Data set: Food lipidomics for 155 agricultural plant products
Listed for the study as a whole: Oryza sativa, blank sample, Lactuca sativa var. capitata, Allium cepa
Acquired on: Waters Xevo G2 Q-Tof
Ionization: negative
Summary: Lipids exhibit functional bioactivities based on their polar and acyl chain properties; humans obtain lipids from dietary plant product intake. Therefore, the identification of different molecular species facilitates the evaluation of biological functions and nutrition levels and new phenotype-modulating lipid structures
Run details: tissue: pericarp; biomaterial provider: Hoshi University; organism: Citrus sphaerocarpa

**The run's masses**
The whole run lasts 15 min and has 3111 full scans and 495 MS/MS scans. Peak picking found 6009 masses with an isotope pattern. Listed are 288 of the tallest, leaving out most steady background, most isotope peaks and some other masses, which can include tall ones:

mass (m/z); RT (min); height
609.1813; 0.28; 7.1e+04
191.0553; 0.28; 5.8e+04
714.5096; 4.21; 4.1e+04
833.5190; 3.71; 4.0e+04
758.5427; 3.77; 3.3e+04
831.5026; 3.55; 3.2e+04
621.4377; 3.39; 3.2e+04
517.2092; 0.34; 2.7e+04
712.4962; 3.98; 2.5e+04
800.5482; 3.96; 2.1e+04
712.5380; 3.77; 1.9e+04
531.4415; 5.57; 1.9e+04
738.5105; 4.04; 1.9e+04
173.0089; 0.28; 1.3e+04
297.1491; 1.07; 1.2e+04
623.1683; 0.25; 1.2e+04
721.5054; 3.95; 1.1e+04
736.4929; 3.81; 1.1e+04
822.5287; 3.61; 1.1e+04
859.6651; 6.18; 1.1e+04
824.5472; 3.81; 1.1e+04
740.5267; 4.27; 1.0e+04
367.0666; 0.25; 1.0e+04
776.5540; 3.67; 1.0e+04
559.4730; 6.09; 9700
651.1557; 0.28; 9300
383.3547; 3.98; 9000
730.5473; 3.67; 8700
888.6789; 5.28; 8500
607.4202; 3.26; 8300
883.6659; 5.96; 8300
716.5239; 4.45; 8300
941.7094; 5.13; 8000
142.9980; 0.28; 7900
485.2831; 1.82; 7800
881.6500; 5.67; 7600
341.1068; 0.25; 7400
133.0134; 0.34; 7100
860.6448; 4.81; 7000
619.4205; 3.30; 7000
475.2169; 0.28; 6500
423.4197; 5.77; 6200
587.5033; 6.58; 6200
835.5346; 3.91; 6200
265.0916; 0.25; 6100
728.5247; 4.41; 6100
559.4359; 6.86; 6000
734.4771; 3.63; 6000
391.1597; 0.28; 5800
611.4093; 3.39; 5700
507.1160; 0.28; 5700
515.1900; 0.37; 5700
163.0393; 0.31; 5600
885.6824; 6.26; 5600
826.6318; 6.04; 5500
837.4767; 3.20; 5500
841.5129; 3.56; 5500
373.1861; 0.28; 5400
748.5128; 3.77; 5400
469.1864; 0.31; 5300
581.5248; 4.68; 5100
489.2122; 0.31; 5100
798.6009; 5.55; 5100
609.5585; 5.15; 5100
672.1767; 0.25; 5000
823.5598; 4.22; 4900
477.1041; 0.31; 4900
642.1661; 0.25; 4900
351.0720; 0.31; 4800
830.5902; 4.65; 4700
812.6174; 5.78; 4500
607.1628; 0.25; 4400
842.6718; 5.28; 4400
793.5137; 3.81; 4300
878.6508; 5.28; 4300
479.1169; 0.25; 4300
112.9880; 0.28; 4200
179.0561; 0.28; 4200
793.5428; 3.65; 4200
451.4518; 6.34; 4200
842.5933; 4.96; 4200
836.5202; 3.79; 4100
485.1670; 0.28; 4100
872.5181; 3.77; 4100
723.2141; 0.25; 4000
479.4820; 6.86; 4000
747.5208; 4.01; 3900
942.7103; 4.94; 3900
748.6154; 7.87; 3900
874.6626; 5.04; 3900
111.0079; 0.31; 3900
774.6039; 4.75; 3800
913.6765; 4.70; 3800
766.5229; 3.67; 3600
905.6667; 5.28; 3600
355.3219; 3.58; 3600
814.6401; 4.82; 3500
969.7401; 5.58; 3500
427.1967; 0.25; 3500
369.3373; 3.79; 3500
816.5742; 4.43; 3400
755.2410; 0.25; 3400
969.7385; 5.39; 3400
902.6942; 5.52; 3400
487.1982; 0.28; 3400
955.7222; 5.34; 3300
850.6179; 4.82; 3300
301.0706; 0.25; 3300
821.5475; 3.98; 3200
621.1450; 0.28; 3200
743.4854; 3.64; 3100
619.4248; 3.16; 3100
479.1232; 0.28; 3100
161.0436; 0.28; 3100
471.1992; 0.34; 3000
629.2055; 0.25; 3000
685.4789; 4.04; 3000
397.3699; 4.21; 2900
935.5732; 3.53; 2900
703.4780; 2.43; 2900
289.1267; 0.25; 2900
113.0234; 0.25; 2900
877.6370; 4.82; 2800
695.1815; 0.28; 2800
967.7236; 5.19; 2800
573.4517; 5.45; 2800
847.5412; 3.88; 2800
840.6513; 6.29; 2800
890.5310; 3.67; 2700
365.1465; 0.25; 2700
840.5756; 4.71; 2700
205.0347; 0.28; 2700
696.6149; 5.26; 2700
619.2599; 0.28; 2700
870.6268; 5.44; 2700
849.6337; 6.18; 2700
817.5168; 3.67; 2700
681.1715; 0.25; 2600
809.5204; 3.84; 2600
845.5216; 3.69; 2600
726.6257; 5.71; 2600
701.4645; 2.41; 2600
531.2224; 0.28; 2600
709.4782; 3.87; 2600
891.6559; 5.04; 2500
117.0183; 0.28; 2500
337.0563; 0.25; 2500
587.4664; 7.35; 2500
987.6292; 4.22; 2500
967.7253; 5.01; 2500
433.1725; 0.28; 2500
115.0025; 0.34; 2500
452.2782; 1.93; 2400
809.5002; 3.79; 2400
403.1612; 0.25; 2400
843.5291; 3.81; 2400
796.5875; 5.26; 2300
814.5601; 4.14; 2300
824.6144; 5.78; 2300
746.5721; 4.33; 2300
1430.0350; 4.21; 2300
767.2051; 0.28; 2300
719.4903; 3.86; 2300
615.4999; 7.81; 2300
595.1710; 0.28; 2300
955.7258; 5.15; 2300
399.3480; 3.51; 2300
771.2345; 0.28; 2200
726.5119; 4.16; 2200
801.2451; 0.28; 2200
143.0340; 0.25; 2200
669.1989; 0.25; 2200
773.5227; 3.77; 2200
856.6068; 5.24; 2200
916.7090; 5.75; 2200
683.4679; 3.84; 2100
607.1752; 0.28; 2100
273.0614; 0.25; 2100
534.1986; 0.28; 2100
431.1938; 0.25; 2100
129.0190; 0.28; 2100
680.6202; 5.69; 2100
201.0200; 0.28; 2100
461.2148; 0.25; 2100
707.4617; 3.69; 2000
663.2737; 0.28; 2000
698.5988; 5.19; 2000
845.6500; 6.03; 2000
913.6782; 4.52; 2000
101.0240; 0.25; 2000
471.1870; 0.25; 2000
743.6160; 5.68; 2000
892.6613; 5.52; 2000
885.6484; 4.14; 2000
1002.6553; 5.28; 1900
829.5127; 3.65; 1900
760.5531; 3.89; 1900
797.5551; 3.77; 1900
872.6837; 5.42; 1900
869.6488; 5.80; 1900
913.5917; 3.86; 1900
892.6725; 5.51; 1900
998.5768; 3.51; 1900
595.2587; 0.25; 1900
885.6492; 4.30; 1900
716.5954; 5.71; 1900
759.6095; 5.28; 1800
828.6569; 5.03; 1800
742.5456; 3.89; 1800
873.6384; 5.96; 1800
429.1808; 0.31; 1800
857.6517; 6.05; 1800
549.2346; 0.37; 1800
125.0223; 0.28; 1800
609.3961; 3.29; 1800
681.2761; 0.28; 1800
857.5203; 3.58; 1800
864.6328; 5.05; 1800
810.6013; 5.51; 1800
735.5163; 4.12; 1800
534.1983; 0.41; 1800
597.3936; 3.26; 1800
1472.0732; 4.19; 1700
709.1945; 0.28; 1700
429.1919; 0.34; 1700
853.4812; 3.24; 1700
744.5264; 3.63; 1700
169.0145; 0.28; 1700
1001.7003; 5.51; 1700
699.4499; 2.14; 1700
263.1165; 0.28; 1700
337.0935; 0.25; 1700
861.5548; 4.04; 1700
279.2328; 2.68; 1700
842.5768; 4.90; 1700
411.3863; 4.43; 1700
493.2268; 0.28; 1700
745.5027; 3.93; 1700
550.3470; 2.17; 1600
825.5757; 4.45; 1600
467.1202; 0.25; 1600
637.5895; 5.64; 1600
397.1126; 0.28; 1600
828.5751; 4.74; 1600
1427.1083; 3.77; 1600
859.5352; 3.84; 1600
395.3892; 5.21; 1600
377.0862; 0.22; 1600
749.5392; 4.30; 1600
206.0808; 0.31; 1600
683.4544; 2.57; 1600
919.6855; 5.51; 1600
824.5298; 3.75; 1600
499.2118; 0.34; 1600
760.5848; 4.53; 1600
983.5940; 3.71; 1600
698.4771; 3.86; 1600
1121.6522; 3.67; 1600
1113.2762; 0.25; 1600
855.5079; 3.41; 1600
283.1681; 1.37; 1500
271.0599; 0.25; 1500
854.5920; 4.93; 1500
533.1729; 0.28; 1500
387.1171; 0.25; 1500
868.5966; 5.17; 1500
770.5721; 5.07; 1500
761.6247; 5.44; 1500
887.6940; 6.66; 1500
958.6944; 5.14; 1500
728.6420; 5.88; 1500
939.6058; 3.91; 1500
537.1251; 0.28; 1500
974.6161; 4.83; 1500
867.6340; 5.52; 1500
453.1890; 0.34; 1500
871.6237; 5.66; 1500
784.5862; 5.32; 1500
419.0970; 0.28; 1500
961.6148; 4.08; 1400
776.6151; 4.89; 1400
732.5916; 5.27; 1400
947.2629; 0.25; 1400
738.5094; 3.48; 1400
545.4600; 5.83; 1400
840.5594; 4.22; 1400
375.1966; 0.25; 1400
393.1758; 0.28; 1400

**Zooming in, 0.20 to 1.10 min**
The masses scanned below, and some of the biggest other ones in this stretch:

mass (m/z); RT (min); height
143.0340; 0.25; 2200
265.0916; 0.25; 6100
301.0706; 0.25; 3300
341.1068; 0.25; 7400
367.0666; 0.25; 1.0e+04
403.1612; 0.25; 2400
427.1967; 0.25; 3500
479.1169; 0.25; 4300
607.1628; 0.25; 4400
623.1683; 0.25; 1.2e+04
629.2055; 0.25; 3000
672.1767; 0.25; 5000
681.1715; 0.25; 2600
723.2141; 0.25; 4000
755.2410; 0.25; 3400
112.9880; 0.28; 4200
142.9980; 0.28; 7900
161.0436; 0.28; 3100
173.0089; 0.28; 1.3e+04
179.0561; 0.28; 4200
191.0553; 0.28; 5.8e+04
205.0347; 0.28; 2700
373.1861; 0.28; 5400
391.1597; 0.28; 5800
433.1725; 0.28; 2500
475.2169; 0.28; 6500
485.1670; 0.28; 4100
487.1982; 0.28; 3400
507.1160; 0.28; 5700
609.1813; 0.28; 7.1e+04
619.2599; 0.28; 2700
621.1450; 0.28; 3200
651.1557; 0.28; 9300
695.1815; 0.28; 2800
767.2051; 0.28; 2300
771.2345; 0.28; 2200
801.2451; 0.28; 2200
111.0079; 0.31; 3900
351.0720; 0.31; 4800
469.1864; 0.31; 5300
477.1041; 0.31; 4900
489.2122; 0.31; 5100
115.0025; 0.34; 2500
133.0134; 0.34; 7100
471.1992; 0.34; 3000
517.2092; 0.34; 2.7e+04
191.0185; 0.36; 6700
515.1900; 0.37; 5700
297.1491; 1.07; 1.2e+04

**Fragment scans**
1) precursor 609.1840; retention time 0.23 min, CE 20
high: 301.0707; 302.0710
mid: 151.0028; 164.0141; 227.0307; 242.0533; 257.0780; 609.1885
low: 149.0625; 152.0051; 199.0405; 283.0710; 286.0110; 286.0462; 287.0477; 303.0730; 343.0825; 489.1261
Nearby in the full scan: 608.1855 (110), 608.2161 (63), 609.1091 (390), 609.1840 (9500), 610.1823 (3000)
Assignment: Tentative: Hesperidin (C28H34O15, [M-H]-), C1(O)C(Oc2cc(O)c3c(c2)OC(c2ccc(OC)c(O)c2)CC3=O)OC(COC2OC(C)C(O)C(O)C2O)C(O)C1O, or a close isomer. Ambiguous: Neohesperidin (COc1ccc(C2CC(=O)c3c(O)cc(OC4OC(CO)C(O)C(O)C4OC4OC(C)C(O)C(O)C4O)cc3O2)cc1O) fits too. (Phenylpropanoids and polyketides / Flavonoids).
Peak formulas, by exact mass:
- m/z 301.0707 C16H13O6-
- m/z 343.0825 C18H15O7-
- m/z 609.1885 C28H33O15- precursor

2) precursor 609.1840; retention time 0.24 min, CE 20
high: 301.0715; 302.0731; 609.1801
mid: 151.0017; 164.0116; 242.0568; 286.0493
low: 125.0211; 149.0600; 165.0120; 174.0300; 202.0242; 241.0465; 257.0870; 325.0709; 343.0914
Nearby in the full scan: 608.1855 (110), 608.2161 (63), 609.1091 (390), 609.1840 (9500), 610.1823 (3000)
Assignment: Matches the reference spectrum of Hesperidin. Formula C28H34O15, ion [M-H]-, structure OC1C(OCC2OC(Oc3cc(O)c4c(c3)OC(c3ccc(OC)c(O)c3)CC4=O)C(O)C(O)C2O)OC(C)C(O)C1O. Alternative with the same formula: Neohesperidin (COc1ccc(C2CC(=O)c3c(O)cc(OC4OC(CO)C(O)C(O)C4OC4OC(C)C(O)C(O)C4O)cc3O2)cc1O). (Phenylpropanoids and polyketides > Flavonoids).
Peak formulas, by exact mass:
- m/z 257.0870 C8H17O9-
- m/z 301.0715 C16H13O6-
- m/z 325.0709 C18H13O6-
- m/z 609.1801 C28H33O15- precursor

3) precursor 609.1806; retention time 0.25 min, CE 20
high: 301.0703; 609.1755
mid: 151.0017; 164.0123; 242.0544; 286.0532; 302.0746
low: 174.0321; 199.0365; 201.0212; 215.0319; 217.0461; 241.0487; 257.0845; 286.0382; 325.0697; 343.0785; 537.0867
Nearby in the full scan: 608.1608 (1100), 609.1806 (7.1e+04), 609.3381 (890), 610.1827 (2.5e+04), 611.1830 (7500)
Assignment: Tentatively Hesperidin, COc1ccc(C2CC(=O)c3c(O)cc(OC4OC(COC5OC(C)C(O)C(O)C5O)C(O)C(O)C4O)cc3O2)cc1O or a related isomer (C28H34O15, [M-H]-).
Peak formulas, by exact mass:
- m/z 257.0845 C15H13O4-
- m/z 301.0703 C16H13O6-
Candidates for C28H34O15 [M-H]-, with the chance of each:
- Hesperidin, COc1ccc(C2CC(=O)c3c(O)cc(OC4OC(COC5OC(C)C(O)C(O)C5O)C(O)C(O)C4O)cc3O2)cc1O, p=29%
- Neohesperidin, COc1ccc(C2CC(=O)c3c(O)cc(OC4OC(CO)C(O)C(O)C4OC4OC(C)C(O)C(O)C4O)cc3O2)cc1O, p=29%
- none of these, p=42%

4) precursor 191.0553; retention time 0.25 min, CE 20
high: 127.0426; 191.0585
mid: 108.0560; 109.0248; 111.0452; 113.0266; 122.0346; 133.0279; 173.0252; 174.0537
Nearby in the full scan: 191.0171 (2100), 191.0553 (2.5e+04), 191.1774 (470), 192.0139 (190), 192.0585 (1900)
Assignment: The ion is C7H11O6-.

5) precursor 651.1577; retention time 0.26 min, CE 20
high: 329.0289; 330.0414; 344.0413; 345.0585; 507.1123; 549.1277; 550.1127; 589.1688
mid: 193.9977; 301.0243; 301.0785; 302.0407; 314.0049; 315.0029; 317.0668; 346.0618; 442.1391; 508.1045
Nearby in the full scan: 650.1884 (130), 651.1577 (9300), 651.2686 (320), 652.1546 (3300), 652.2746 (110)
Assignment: Ion formula probably C29H31O17-.
Peak formulas, by exact mass:
- m/z 301.0785 C9H17O11-
- m/z 317.0668 C16H13O7-
- m/z 329.0289 C16H9O8-
- m/z 507.1123 C23H23O13-
- m/z 549.1277 C25H25O14-

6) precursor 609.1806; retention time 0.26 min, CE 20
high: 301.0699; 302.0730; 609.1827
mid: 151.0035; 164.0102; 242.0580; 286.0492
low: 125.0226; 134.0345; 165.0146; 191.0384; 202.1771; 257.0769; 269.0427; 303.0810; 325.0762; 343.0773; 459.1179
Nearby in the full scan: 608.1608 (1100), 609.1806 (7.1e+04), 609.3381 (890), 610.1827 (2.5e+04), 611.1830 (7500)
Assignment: Hesperidin, C28H34O15, [M-H]-, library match (level 2). SMILES COc1ccc(C2CC(=O)c3c(O)cc(OC4OC(COC5OC(C)C(O)C(O)C5O)C(O)C(O)C4O)cc3O2)cc1O Could also be Neohesperidin (COc1ccc(C2CC(=O)c3c(O)cc(OC4OC(CO)C(O)C(O)C4OC4OC(C)C(O)C(O)C4O)cc3O2)cc1O).
Peak formulas, by exact mass:
- m/z 301.0699 C16H13O6-
- m/z 325.0762 C11H17O11-
- m/z 609.1827 C28H33O15- precursor

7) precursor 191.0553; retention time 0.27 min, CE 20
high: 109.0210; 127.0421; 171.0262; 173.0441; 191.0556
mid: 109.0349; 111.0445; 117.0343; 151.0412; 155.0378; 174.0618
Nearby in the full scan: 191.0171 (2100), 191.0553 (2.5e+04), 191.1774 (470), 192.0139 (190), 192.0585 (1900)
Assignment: The ion is C7H11O6-. Some main peaks are unassigned, so the spectrum may be mixed.

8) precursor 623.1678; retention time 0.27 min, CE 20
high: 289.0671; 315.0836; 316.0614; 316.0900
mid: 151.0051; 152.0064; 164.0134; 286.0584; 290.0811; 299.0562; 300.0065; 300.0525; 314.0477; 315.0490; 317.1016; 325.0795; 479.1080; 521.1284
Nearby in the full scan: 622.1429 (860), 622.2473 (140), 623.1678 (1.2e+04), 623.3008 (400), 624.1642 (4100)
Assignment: Tentative formulas, best first: C22H31N4O17-, score 0.09.

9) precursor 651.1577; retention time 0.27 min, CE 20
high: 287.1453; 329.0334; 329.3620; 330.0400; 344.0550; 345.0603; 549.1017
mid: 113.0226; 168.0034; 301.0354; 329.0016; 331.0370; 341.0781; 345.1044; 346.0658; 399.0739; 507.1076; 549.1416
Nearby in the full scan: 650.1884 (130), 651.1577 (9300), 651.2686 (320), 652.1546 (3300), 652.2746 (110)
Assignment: Tentatively COc1cc(-c2oc3c(OC)c(O)cc(O)c3c(=O)c2OC2OC(COC(=O)CC(C)(O)CC(=O)O)C(O)C(O)C2O)ccc1O or a related isomer (C29H32O17, [M-H]-).
Peak formulas, by exact mass:
- m/z 287.1453 C21H19O-
- m/z 301.0354 C15H9O7-
- m/z 329.0016 C8H9O14-
- m/z 345.1044 C11H21O12-
- m/z 399.0739 C20H15O9-
- m/z 549.1017 C28H21O12-
Candidates for C29H32O17 [M-H]-, with the chance of each:
- COc1cc(-c2oc3c(OC)c(O)cc(O)c3c(=O)c2OC2OC(COC(=O)CC(C)(O)CC(=O)O)C(O)C(O)C2O)ccc1O, p=20%
- none of these, p=80%

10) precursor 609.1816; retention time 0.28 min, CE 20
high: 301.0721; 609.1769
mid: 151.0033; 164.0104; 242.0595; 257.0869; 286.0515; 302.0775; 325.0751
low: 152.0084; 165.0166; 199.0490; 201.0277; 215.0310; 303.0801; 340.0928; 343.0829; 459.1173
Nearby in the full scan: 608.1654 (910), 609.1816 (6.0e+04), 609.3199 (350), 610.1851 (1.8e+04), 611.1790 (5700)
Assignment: Neutral formula C28H34O15 ([M-H]-); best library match Hesperidin, SMILES COc1ccc(C2CC(=O)c3c(O)cc(OC4OC(COC5OC(C)C(O)C(O)C5O)C(O)C(O)C4O)cc3O2)cc1O. Stereochemistry is not determined. Compound class: Phenylpropanoids and polyketides / Flavonoids.
Peak formulas, by exact mass:
- m/z 257.0869 C8H17O9-
- m/z 301.0721 C16H13O6-
- m/z 343.0829 C18H15O7-
- m/z 609.1769 C28H33O15- precursor

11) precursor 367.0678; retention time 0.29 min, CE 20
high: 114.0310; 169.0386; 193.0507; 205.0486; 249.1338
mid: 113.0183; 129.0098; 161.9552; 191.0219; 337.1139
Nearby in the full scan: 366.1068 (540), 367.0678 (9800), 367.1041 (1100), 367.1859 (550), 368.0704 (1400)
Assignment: Ion formula probably C16H15O10-.
Peak formulas, by exact mass:
- m/z 191.0219 C6H7O7-
- m/z 193.0507 C10H9O4-
- m/z 205.0486 C11H9O4-

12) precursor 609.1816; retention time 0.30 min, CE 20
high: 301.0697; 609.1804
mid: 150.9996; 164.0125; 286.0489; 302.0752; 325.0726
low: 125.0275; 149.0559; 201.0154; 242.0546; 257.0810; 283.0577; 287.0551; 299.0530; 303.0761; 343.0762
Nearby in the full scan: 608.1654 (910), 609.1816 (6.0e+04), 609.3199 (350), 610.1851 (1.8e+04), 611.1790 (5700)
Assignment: Hesperidin, COc1ccc(C2CC(=O)c3c(O)cc(OC4OC(COC5OC(C)C(O)C(O)C5O)C(O)C(O)C4O)cc3O2)cc1O or a close isomer (C28H34O15, [M-H]-). Class: Flavonoids.
Peak formulas, by exact mass:
- m/z 325.0726 C18H13O6-
- m/z 609.1804 C28H33O15- precursor
Candidates for C28H34O15 [M-H]-, with the chance of each:
- Hesperidin, COc1ccc(C2CC(=O)c3c(O)cc(OC4OC(COC5OC(C)C(O)C(O)C5O)C(O)C(O)C4O)cc3O2)cc1O, p=49%
- Neohesperidin, COc1ccc(C2CC(=O)c3c(O)cc(OC4OC(CO)C(O)C(O)C4OC4OC(C)C(O)C(O)C4O)cc3O2)cc1O, p=15%
- Clematin, COc1cc(C2CC(=O)c3c(O)cc(OC4OC(COC5OC(C)C(O)C(O)C5O)C(O)C(O)C4O)cc3O2)ccc1O, p=3%
- none of these, p=33%

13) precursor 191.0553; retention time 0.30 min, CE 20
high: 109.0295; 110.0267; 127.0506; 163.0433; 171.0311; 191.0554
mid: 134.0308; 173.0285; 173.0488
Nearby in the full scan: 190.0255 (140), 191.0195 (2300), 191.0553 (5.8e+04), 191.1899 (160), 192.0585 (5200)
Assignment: The ion is C7H11O6-. This scan alone may not settle the call.

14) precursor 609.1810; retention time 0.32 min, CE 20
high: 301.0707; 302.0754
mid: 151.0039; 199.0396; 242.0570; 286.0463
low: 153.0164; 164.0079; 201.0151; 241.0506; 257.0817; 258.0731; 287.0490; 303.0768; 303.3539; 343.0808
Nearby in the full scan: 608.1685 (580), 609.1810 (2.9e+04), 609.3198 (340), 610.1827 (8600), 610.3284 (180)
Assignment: [M-H]- of Hesperidin (C28H34O15); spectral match. COc1ccc(C2CC(=O)c3c(O)cc(OC4OC(COC5OC(C)C(O)C(O)C5O)C(O)C(O)C4O)cc3O2)cc1O The isomer Neohesperidin (COc1ccc(C2CC(=O)c3c(O)cc(OC4OC(CO)C(O)C(O)C4OC4OC(C)C(O)C(O)C4O)cc3O2)cc1O) fits about as well. (Phenylpropanoids and polyketides > Flavonoids).
Peak formulas, by exact mass:
- m/z 199.0396 C12H7O3-
- m/z 257.0817 C15H13O4-
- m/z 301.0707 C16H13O6-
- m/z 343.0808 C18H15O7-

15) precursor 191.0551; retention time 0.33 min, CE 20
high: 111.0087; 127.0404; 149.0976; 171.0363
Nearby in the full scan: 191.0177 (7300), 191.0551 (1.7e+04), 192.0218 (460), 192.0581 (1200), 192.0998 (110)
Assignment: Ion formula probably C7H11O6-.
Peak formulas, by exact mass:
- m/z 111.0087 C5H3O3-
- m/z 127.0404 C6H7O3- (loss of CH2O2 + H2O)

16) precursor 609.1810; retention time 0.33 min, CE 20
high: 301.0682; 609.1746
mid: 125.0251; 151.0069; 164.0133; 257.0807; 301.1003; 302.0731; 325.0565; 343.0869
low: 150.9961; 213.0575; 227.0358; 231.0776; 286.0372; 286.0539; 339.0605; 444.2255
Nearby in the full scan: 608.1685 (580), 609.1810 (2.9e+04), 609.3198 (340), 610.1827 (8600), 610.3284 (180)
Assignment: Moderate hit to Hesperidin, COc1ccc(C2CC(=O)c3c(O)cc(OC4OC(COC5OC(C)C(O)C(O)C5O)C(O)C(O)C4O)cc3O2)cc1O; C28H34O15 as [M-H]-. The formula is firmer than the structure. Could also be Neohesperidin (COc1ccc(C2CC(=O)c3c(O)cc(OC4OC(CO)C(O)C(O)C4OC4OC(C)C(O)C(O)C4O)cc3O2)cc1O). Class: Phenylpropanoids and polyketides > Flavonoids.
Peak formulas, by exact mass:
- m/z 125.0251 C6H5O3-
- m/z 257.0807 C15H13O4-
- m/z 343.0869 C11H19O12-

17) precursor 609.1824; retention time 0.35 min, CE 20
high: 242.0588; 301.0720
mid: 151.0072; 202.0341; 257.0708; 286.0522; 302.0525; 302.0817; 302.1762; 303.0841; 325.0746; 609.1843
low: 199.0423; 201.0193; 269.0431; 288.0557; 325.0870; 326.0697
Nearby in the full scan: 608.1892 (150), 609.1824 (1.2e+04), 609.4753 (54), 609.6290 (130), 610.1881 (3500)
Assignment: C28H34O15, [M-H]-: Hesperidin or an isomer (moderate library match). COc1ccc(C2CC(=O)c3c(O)cc(OC4OC(COC5OC(C)C(O)C(O)C5O)C(O)C(O)C4O)cc3O2)cc1O. Class: Phenylpropanoids and polyketides > Flavonoids.
Peak formulas, by exact mass:
- m/z 199.0423 C12H7O3-
- m/z 301.0720 C16H13O6-
- m/z 609.1843 C28H33O15- precursor

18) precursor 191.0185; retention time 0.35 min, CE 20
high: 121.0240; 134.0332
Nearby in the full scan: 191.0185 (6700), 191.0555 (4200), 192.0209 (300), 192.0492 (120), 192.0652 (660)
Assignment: Ion formula probably C6H7O7-. This ion alone may not settle the call. Some main peaks are unassigned, so the spectrum may be mixed.

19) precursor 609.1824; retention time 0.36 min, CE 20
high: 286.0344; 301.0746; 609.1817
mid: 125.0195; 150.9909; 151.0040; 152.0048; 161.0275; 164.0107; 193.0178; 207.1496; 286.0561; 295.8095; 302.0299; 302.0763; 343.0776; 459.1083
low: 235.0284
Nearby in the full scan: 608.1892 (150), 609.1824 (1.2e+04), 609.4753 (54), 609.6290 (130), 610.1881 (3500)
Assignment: C28H33O15-; most likely C28H34O15 as [M-H]-. No structure assigned. Class: Flavonoids.
Peak formulas, by exact mass:
- m/z 301.0746 C16H13O6-
- m/z 459.1083 C26H19O8-
- m/z 609.1817 C28H33O15- precursor
Candidates for C28H34O15 [M-H]-, with the chance of each:
- Hesperidin, COc1ccc(C2CC(=O)c3c(O)cc(OC4OC(COC5OC(C)C(O)C(O)C5O)C(O)C(O)C4O)cc3O2)cc1O, p=28%
- COc1ccc(C=CC(=O)c2c(O)cc(OC3OC(CO)C(O)C(O)C3OC3OC(C)C(O)C(O)C3O)cc2O)cc1O, p=13%
- COc1cc(O)cc(C2CC(=O)c3c(O)cc(OC4OC(CO)C(O)C(O)C4OC4OC(C)C(O)C(O)C4O)cc3O2)c1, p=9%
- COc1ccc(C2CC(=O)c3c(O)cc(O)cc3O2)cc1OC1OC(COC2OC(C)C(O)C(O)C2O)C(O)C(O)C1O, p=5%
- COc1ccc(C2CC(=O)c3c(O)cc(OC4OC(C)C(O)C(O)C4OC4OC(CO)C(O)C(O)C4O)cc3O2)cc1O, p=4%
- none of these, p=41%

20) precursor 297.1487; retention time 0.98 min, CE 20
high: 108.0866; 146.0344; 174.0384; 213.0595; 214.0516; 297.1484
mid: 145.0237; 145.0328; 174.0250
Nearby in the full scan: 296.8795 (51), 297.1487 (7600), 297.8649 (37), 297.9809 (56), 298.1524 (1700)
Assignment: Ion formula probably C19H21O3-. This scan alone may not settle the call. Some main peaks are unassigned, so the spectrum may be mixed.

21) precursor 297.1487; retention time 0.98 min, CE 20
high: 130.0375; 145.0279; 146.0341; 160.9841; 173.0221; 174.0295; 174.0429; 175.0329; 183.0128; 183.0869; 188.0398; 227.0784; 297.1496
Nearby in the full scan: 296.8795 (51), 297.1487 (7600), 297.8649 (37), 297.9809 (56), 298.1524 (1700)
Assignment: C19H21O3-; most likely C19H22O3 as [M-H]-. No structure assigned. Some main peaks are unassigned, so the spectrum may be mixed.

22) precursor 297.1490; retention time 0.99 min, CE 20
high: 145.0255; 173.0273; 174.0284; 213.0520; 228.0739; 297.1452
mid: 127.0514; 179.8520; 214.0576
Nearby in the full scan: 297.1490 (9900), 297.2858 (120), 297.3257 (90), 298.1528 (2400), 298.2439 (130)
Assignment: Ion formula probably C19H21O3-. This scan alone may not settle the call. Some main peaks are unassigned, so the spectrum may be mixed.

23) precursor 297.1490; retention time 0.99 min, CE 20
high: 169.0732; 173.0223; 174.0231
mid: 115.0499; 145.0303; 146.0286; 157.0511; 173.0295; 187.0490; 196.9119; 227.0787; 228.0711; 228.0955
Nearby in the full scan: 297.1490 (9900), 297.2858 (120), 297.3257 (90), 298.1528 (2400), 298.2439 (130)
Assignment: Ion formula probably C19H21O3-. This scan alone may not settle the call. Some main peaks are unassigned, so the spectrum may be mixed.

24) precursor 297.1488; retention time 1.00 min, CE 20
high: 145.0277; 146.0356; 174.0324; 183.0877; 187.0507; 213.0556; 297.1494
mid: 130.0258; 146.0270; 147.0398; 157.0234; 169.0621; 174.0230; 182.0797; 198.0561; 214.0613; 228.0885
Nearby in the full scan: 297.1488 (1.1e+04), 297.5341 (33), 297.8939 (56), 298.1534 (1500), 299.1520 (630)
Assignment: The ion is C19H21O3-. This scan alone may not settle the call. Some main peaks are unassigned, so the spectrum may be mixed.

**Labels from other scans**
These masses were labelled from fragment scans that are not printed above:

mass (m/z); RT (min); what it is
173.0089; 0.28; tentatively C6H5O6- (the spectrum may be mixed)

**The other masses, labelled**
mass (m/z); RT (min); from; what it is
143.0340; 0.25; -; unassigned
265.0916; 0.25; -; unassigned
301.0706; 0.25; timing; probably an in-source fragment of the molecule that gives 609.1813 (putatively Hesperidin or an isomer)
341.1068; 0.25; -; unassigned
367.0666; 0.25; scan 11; tentatively C16H15O10-
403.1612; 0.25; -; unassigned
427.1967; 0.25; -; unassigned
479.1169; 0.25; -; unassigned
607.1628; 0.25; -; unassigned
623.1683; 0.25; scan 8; unassigned
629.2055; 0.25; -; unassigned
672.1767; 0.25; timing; probably [M+NO3]- of the molecule that gives 609.1813 (putatively Hesperidin or an isomer)
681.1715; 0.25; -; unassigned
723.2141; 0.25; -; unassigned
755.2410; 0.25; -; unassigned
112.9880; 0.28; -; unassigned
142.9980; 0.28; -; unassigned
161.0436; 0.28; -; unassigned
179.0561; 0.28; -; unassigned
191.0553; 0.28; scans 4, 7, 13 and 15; probably C7H11O6-
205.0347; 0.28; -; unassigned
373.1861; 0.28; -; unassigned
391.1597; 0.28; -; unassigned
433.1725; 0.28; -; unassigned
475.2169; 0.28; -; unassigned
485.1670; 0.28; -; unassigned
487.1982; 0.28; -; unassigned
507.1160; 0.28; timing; probably an in-source fragment of the molecule that gives 651.1557 (C29H32O17)
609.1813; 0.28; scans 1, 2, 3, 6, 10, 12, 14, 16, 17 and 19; putatively Hesperidin or an isomer, C28H34O15 [M-H]-
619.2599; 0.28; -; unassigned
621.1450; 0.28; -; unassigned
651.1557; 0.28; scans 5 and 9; tentatively COc1cc(-c2oc3c(OC)c(O)cc(O)c3c(=O)c2OC2OC(COC(=O)CC(C)(O)CC(=O)O)C(O)C(O)C2O)ccc1O or an isomer, C29H32O17 [M-H]-
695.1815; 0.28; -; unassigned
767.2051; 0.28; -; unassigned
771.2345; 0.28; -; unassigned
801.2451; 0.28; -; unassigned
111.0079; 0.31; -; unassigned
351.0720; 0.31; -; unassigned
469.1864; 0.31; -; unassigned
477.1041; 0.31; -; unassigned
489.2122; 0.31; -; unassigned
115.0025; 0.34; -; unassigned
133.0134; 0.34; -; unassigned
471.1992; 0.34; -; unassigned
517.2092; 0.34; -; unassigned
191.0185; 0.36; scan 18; tentatively C6H7O7- (the spectrum may be mixed)
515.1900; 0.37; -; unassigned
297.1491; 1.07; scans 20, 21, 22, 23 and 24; probably C19H22O3 [M-H]- (the spectrum may be mixed)

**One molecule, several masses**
- At 0.28 min, 3 masses probably come from one molecule, putatively Hesperidin or an isomer (C28H34O15): 609.1813 [M-H]-, 672.1767 [M+NO3]- and 301.0706 fragment.
- At 0.28 min, 2 masses probably come from one molecule, tentatively COc1cc(-c2oc3c(OC)c(O)cc(O)c3c(=O)c2OC2OC(COC(=O)CC(C)(O)CC(=O)O)C(O)C(O)C2O)ccc1O or an isomer (C29H32O17): 651.1557 [M-H]- and 507.1160 fragment.